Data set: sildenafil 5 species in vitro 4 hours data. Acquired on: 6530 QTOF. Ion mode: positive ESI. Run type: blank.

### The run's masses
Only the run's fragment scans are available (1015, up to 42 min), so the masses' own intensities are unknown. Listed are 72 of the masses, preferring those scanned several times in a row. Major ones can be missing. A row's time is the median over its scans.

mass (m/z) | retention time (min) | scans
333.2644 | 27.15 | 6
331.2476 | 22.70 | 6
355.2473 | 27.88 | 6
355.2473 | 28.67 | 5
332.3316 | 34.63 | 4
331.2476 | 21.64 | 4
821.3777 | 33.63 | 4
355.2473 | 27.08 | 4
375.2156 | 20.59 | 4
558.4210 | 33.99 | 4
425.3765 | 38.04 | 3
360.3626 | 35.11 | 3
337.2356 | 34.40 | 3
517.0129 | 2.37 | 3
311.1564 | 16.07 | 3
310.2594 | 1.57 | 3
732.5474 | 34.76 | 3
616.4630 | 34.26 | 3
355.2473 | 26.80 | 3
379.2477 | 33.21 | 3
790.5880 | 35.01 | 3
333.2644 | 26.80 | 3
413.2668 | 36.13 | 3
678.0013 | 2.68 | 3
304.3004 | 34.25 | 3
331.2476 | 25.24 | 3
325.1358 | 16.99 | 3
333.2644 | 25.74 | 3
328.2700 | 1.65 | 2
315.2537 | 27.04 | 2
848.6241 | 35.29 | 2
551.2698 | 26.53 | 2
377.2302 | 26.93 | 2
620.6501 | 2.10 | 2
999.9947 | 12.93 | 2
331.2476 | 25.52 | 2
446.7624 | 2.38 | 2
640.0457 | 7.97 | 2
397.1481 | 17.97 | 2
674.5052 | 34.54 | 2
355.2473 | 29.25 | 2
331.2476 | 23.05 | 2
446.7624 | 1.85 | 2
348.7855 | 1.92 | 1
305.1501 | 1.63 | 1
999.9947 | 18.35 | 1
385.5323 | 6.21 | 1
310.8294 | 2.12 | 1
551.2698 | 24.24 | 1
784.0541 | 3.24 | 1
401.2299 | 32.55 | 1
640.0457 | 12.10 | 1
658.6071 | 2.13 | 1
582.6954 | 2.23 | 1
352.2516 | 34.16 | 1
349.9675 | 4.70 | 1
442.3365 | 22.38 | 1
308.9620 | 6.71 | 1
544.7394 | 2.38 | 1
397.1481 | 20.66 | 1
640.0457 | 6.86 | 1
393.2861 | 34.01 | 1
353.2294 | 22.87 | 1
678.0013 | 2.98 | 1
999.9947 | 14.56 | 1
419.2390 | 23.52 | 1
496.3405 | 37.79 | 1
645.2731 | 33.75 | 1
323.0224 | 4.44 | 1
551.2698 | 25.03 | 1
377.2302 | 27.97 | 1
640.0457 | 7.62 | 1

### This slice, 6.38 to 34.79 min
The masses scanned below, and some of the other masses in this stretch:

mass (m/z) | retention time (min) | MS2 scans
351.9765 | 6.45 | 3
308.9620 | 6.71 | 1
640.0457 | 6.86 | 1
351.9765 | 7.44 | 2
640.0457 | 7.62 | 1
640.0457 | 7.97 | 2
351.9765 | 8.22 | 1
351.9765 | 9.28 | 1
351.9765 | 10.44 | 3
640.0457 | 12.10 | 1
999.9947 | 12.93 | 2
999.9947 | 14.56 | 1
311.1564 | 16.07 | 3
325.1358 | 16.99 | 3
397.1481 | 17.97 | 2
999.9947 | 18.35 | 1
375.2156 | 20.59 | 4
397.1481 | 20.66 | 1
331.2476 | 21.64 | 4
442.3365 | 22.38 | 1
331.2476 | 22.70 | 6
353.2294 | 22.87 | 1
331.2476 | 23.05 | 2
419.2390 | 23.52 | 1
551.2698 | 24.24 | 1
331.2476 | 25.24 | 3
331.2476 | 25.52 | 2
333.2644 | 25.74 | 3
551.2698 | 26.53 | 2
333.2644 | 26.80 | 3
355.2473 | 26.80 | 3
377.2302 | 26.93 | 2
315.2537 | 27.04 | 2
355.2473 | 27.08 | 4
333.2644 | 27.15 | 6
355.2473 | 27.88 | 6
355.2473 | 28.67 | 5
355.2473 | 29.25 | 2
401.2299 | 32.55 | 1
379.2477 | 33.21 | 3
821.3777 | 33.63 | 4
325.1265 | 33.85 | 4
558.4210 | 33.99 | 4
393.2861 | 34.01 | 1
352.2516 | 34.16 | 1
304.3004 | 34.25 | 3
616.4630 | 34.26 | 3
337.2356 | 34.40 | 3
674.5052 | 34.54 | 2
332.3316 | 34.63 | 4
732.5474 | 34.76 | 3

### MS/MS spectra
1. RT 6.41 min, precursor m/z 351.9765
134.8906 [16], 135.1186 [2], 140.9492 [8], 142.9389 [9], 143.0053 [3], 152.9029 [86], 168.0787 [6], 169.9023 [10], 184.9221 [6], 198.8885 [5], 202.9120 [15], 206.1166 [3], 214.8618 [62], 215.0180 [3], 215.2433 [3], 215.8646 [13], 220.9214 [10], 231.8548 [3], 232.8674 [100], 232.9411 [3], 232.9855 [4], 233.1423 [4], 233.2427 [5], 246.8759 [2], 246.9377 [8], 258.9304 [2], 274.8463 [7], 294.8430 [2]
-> Likely inorganic or metal-containing ion.

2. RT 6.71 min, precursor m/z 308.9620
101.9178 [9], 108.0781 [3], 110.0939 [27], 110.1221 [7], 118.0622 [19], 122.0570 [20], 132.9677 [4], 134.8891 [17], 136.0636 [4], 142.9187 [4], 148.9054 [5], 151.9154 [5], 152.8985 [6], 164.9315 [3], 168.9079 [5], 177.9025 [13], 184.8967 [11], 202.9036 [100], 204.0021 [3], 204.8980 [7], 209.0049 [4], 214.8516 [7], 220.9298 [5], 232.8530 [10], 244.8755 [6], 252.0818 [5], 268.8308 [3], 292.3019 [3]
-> Likely inorganic or metal-containing ion.

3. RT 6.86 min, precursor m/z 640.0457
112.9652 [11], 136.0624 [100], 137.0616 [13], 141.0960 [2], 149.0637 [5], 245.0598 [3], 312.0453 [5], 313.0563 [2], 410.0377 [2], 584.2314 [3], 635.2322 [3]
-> Tentatively Nc1ncnc2c1ncn2C1OC(COP(=O)(O)OP(=O)(O)OCC(O)C(O)C(O)C=O)C(O)C1OP(=O)(O)O or a related isomer (C15H24N5O17P3, [M+H]+). Class: Purine nucleotides.
Chance of each structure for C15H24N5O17P3 [M+H]+: Nc1ncnc2c1ncn2C1OC(COP(=O)(O)OP(=O)(O)OCC(O)C(O)C(O)C=O)C(O)C1OP(=O)(O)O (6%) | Nc1ncnc2c1ncn2C1OC(COP(=O)(O)OP(=O)(O)OCC2OC(O)C(O)C2O)C(O)C1OP(=O)(O)O (5%) | ADP-ribose 2'-phosphate, Nc1ncnc2c1ncn2C1OC(COP(=O)(O)OP(=O)(O)OC2OC(CO)C(O)C2O)C(O)C1OP(=O)(O)O (3%) | other (86%)
Fragment ions: 136.0624 C5H6N5+

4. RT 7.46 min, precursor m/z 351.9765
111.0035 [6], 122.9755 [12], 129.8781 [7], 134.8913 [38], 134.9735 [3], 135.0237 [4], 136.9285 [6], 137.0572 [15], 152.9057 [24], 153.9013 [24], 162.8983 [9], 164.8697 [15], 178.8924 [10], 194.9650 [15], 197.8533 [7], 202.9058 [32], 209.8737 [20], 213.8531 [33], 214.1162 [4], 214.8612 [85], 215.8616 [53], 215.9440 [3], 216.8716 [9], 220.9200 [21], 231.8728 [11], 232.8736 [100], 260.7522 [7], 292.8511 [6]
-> Likely inorganic or metal-containing ion.

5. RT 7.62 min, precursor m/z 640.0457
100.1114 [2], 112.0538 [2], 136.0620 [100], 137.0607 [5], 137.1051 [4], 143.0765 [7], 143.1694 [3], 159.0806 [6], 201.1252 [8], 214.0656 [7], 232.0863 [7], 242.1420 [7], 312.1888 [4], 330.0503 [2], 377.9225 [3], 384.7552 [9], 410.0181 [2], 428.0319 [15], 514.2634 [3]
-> Tentatively Nc1ncnc2c1ncn2C1OC(COP(=O)(O)OP(=O)(O)OCC(O)C(O)C(O)C=O)C(O)C1OP(=O)(O)O or a related isomer (C15H24N5O17P3, [M+H]+).
Chance of each structure for C15H24N5O17P3 [M+H]+: Nc1ncnc2c1ncn2C1OC(COP(=O)(O)OP(=O)(O)OCC(O)C(O)C(O)C=O)C(O)C1OP(=O)(O)O (6%) | Nc1ncnc2c1ncn2C1OC(COP(=O)(O)OP(=O)(O)OCC2OC(O)C(O)C2O)C(O)C1OP(=O)(O)O (5%) | ADP-ribose 2'-phosphate, Nc1ncnc2c1ncn2C1OC(COP(=O)(O)OP(=O)(O)OC2OC(CO)C(O)C2O)C(O)C1OP(=O)(O)O (3%) | other (86%)
Fragment ions: 136.0620 C5H6N5+ | 137.0607 C8H9O2+

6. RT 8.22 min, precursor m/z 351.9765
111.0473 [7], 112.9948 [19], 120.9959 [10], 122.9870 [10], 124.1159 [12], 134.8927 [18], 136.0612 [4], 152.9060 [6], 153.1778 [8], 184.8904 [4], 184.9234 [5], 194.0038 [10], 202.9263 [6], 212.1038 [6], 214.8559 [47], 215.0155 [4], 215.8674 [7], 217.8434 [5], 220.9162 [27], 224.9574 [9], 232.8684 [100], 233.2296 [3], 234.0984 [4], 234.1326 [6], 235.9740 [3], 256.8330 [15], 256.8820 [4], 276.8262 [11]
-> Likely inorganic or metal-containing ion.

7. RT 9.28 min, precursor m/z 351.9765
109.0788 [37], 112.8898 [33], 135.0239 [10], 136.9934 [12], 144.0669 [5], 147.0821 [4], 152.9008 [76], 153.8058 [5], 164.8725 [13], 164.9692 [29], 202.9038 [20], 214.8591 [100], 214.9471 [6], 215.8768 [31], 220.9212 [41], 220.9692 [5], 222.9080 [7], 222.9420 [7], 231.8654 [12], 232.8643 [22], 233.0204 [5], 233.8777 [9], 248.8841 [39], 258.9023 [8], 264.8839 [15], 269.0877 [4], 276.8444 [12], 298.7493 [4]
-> Likely inorganic or metal-containing ion.

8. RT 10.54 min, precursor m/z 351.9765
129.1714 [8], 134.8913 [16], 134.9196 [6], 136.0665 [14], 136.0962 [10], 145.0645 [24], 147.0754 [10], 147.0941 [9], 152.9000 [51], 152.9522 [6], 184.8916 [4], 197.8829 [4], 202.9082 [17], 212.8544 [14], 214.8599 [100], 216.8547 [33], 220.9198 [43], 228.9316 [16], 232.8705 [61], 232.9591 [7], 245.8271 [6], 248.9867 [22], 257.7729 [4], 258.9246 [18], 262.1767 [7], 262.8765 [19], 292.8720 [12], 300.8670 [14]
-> Likely inorganic or metal-containing ion.

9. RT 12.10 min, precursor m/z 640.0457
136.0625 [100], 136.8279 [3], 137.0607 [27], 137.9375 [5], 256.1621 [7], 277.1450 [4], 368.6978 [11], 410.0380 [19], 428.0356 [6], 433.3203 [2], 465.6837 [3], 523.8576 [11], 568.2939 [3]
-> Tentative composition C15H25N5O17P3+. Class: Purine nucleotides.
Chance of each structure for C15H24N5O17P3 [M+H]+: ADP-ribose 2'-phosphate, Nc1ncnc2c1ncn2C1OC(COP(=O)(O)OP(=O)(O)OC2OC(CO)C(O)C2O)C(O)C1OP(=O)(O)O (5%) | Nc1ncnc2c1ncn2C1OC(COP(=O)(O)OP(=O)(O)OCC2OC(O)C(O)C2O)C(O)C1OP(=O)(O)O (5%) | ADP-ribose 1''-phosphate, Nc1ncnc2c1ncn2C1OC(COP(=O)(O)OP(=O)(O)OCC2OC(OP(=O)(O)O)C(O)C2O)C(O)C1O (3%) | Nc1ncnc2c1ncn2C1OC(COP(=O)(O)OP(=O)(O)OCC(O)C(O)C(O)C=O)C(O)C1OP(=O)(O)O (3%) | other (84%)
Fragment ions: 136.0625 C5H6N5+ | 137.0607 C8H9O2+

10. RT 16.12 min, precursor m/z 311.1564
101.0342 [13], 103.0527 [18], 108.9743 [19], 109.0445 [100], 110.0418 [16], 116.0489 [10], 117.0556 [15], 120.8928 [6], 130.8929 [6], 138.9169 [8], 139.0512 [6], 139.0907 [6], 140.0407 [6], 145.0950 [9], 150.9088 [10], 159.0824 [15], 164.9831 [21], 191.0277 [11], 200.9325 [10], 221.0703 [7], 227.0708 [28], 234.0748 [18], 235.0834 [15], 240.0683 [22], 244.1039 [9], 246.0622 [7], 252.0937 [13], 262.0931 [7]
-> [M+H]+ of C19H19FN2O; best candidate, uncertain: N-desmethyl-citalopram, CNCCCC1(c2ccc(F)cc2)OCc2cc(C#N)ccc21. Some main peaks are unassigned, so the spectrum may be mixed.

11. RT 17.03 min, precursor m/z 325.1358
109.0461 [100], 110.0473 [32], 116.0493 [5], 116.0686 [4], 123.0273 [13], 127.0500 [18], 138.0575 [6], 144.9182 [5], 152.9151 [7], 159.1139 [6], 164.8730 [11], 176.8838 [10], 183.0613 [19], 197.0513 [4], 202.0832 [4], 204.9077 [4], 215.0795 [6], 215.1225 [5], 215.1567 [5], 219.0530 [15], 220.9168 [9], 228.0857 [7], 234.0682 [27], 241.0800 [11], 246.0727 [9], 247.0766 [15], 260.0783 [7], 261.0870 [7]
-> Tentative composition C19H18FN2O2+.
Fragment ions: 109.0461 C7H6F+ | 116.0493 C8H6N+ | 127.0500 C5H7N2O2+ | 183.0613 C13H8F+ | 197.0513 C12H6FN2+ | 234.0682 C16H10O2+• | 246.0727 C17H9FN+ | 247.0766 C17H11O2+ loss of C2H7FN2

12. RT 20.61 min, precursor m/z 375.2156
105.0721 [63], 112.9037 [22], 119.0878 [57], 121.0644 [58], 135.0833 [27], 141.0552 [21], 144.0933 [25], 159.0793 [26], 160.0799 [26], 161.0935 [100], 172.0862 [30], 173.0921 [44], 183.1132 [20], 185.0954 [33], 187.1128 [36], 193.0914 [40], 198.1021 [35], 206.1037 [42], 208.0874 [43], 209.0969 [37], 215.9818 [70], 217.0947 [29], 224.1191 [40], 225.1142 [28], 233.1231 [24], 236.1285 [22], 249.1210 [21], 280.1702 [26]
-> Tentative composition C22H31O5+. Some main peaks are unassigned, so the spectrum may be mixed.

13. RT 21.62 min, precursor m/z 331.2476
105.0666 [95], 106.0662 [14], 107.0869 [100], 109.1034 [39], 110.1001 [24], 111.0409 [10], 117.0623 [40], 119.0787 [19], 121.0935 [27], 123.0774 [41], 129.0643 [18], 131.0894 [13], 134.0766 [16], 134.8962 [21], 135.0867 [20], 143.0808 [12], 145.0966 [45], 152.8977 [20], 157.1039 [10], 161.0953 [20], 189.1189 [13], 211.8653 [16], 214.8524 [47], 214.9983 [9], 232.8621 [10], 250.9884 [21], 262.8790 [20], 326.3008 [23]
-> Tentative composition C18H35O5+. This scan alone may not settle the call. Some main peaks are unassigned, so the spectrum may be mixed.

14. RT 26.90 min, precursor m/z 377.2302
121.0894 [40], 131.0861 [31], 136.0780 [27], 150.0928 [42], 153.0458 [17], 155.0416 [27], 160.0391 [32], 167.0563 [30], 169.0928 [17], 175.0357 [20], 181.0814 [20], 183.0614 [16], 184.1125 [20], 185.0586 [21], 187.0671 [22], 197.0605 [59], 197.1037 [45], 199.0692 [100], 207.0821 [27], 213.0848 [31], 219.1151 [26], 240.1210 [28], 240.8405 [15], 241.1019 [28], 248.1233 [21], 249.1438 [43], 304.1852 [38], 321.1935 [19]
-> Tentative composition C20H34NaO5+. This ion alone may not settle the call. Some main peaks are unassigned, so the spectrum may be mixed.

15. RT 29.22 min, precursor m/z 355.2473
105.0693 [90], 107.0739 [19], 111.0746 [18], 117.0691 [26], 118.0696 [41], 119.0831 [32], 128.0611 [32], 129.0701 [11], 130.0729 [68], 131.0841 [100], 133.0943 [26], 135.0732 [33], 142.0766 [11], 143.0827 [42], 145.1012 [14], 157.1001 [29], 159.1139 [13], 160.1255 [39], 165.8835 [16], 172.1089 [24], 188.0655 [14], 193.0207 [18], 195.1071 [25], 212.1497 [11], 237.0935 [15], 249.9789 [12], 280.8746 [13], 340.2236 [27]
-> Tentative composition C20H35O5+. Some main peaks are unassigned, so the spectrum may be mixed.

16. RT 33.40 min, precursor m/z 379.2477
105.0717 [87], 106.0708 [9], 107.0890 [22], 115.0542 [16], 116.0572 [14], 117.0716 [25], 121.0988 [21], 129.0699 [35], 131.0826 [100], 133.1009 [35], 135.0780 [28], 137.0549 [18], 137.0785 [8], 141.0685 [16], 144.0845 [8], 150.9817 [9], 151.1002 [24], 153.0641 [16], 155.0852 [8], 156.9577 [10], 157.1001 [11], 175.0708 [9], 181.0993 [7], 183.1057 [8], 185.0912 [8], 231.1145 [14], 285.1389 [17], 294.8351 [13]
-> Tentative composition C22H35O5+. Some main peaks are unassigned, so the spectrum may be mixed.

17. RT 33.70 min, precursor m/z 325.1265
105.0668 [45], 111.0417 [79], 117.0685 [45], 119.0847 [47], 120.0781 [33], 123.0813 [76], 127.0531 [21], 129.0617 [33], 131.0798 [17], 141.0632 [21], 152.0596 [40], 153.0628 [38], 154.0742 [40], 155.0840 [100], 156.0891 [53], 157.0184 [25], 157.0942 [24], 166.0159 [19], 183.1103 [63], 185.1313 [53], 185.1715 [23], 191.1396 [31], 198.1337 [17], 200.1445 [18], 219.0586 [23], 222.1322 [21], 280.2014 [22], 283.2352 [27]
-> Tentative composition C16H21O7+. This scan alone may not settle the call. Some main peaks are unassigned, so the spectrum may be mixed.

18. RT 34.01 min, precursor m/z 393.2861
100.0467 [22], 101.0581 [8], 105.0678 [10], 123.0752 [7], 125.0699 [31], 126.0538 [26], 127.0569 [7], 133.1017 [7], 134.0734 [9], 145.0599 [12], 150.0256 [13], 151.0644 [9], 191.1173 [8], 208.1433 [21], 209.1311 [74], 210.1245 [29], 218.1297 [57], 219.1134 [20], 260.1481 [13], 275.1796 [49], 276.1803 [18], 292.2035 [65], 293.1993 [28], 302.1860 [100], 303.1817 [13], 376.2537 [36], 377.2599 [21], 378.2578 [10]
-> Tentative composition C21H37N4O3+.

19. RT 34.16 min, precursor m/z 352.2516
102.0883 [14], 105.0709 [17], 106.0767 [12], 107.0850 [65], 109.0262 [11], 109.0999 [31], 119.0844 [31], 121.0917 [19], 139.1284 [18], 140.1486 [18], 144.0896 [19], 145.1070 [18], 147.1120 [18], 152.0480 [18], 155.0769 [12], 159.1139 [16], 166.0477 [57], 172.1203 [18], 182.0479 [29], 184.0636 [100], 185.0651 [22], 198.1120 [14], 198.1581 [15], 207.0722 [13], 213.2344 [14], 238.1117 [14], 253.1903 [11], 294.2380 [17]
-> Likely dodecyl-(2-hydroxy-3-sulfopropyl)-dimethylazanium, CCCCCCCCCCCC[N+](C)(C)CC(O)CS(=O)(=O)[O-] or a close isomer (C17H37NO4S, [M+H]+).

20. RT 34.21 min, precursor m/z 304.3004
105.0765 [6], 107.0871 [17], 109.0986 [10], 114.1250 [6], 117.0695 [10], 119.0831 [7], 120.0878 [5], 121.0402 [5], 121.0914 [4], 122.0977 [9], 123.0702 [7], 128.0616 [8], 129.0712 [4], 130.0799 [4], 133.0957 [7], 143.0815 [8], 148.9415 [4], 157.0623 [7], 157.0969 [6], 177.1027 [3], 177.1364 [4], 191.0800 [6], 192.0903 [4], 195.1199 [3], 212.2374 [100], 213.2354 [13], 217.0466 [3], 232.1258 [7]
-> Tentatively Benzododecinium, CCCCCCCCCCCC[N+](C)(C)Cc1ccccc1 or a related isomer (C21H38N, [M]+).
Fragment ions: 117.0695 C9H9+ | 122.0977 C8H12N+ | 212.2374 C14H30N+ loss of C7H8

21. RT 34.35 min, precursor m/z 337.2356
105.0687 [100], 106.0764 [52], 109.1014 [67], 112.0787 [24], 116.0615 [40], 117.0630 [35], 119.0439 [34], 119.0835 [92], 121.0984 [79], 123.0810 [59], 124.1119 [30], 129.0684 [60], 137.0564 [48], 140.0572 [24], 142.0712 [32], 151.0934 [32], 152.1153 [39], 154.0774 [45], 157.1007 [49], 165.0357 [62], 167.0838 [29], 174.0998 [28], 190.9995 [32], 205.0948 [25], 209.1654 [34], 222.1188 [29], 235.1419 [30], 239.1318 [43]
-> Tentative composition C20H33O4+. This scan alone may not settle the call. Some main peaks are unassigned, so the spectrum may be mixed.

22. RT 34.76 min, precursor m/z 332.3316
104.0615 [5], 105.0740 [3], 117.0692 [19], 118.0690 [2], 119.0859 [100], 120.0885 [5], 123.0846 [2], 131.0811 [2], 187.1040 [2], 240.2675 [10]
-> Tentatively dodecyl-[(4-ethylphenyl)methyl]-dimethylazanium, CCCCCCCCCCCC[N+](C)(C)Cc1ccc(CC)cc1 or a related isomer (C23H42N, [M]+).
Fragment ions: 119.0859 C9H11+

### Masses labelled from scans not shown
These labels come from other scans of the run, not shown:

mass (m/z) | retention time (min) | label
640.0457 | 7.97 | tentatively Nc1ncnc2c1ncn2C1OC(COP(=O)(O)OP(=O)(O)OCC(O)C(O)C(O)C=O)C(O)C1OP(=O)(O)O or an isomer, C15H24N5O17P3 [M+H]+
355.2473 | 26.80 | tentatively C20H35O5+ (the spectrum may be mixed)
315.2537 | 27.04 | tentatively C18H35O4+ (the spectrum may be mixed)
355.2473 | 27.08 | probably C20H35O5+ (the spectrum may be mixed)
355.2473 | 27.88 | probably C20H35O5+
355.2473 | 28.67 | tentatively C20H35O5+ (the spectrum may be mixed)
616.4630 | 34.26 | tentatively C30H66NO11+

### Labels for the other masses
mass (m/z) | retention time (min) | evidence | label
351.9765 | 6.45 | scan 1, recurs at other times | probably an inorganic or metal-containing ion (perhaps background, or a peak's tail)
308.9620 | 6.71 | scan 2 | probably an inorganic or metal-containing ion
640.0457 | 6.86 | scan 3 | tentatively Nc1ncnc2c1ncn2C1OC(COP(=O)(O)OP(=O)(O)OCC(O)C(O)C(O)C=O)C(O)C1OP(=O)(O)O or an isomer, C15H24N5O17P3 [M+H]+
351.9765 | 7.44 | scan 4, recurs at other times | probably an inorganic or metal-containing ion (perhaps background, or a peak's tail)
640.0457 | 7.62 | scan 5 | tentatively Nc1ncnc2c1ncn2C1OC(COP(=O)(O)OP(=O)(O)OCC(O)C(O)C(O)C=O)C(O)C1OP(=O)(O)O or an isomer, C15H24N5O17P3 [M+H]+
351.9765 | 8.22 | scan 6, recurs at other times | probably an inorganic or metal-containing ion (perhaps background, or a peak's tail)
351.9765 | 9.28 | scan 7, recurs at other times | probably an inorganic or metal-containing ion (perhaps background, or a peak's tail)
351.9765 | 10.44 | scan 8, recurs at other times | probably an inorganic or metal-containing ion (perhaps background, or a peak's tail)
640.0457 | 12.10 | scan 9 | tentatively C15H25N5O17P3+
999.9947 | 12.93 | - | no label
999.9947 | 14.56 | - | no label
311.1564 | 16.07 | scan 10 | tentatively N-desmethyl-citalopram, C19H19FN2O [M+H]+ (the spectrum may be mixed)
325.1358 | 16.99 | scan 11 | tentatively C19H18FN2O2+
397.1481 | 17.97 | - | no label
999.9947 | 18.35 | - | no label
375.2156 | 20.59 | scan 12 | tentatively C22H31O5+ (the spectrum may be mixed)
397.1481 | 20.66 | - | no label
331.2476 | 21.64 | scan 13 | tentatively C18H35O5+ (the spectrum may be mixed)
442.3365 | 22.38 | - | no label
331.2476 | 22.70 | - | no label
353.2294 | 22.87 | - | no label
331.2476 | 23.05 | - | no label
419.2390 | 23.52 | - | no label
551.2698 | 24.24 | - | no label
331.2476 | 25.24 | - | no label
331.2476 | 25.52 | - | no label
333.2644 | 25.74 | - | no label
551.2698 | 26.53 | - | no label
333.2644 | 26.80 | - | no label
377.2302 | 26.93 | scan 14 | tentatively C20H34NaO5+ (the spectrum may be mixed)
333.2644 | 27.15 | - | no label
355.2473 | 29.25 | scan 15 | tentatively C20H35O5+ (the spectrum may be mixed)
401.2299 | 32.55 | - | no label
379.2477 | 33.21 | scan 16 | tentatively C22H35O5+ (the spectrum may be mixed)
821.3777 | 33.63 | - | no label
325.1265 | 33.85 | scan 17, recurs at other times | tentatively C16H21O7+ (the spectrum may be mixed) (perhaps background, or a peak's tail)
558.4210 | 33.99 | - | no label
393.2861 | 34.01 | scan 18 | tentatively C21H37N4O3+
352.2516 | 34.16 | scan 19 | likely dodecyl-(2-hydroxy-3-sulfopropyl)-dimethylazanium or an isomer, C17H37NO4S [M+H]+, usually a lab contaminant
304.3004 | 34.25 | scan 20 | tentatively Benzododecinium or an isomer, C21H38N [M]+, usually a lab contaminant
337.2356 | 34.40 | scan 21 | tentatively C20H33O4+ (the spectrum may be mixed)
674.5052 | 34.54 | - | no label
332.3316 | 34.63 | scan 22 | tentatively dodecyl-[(4-ethylphenyl)methyl]-dimethylazanium or an isomer, C23H42N [M]+, usually a lab contaminant
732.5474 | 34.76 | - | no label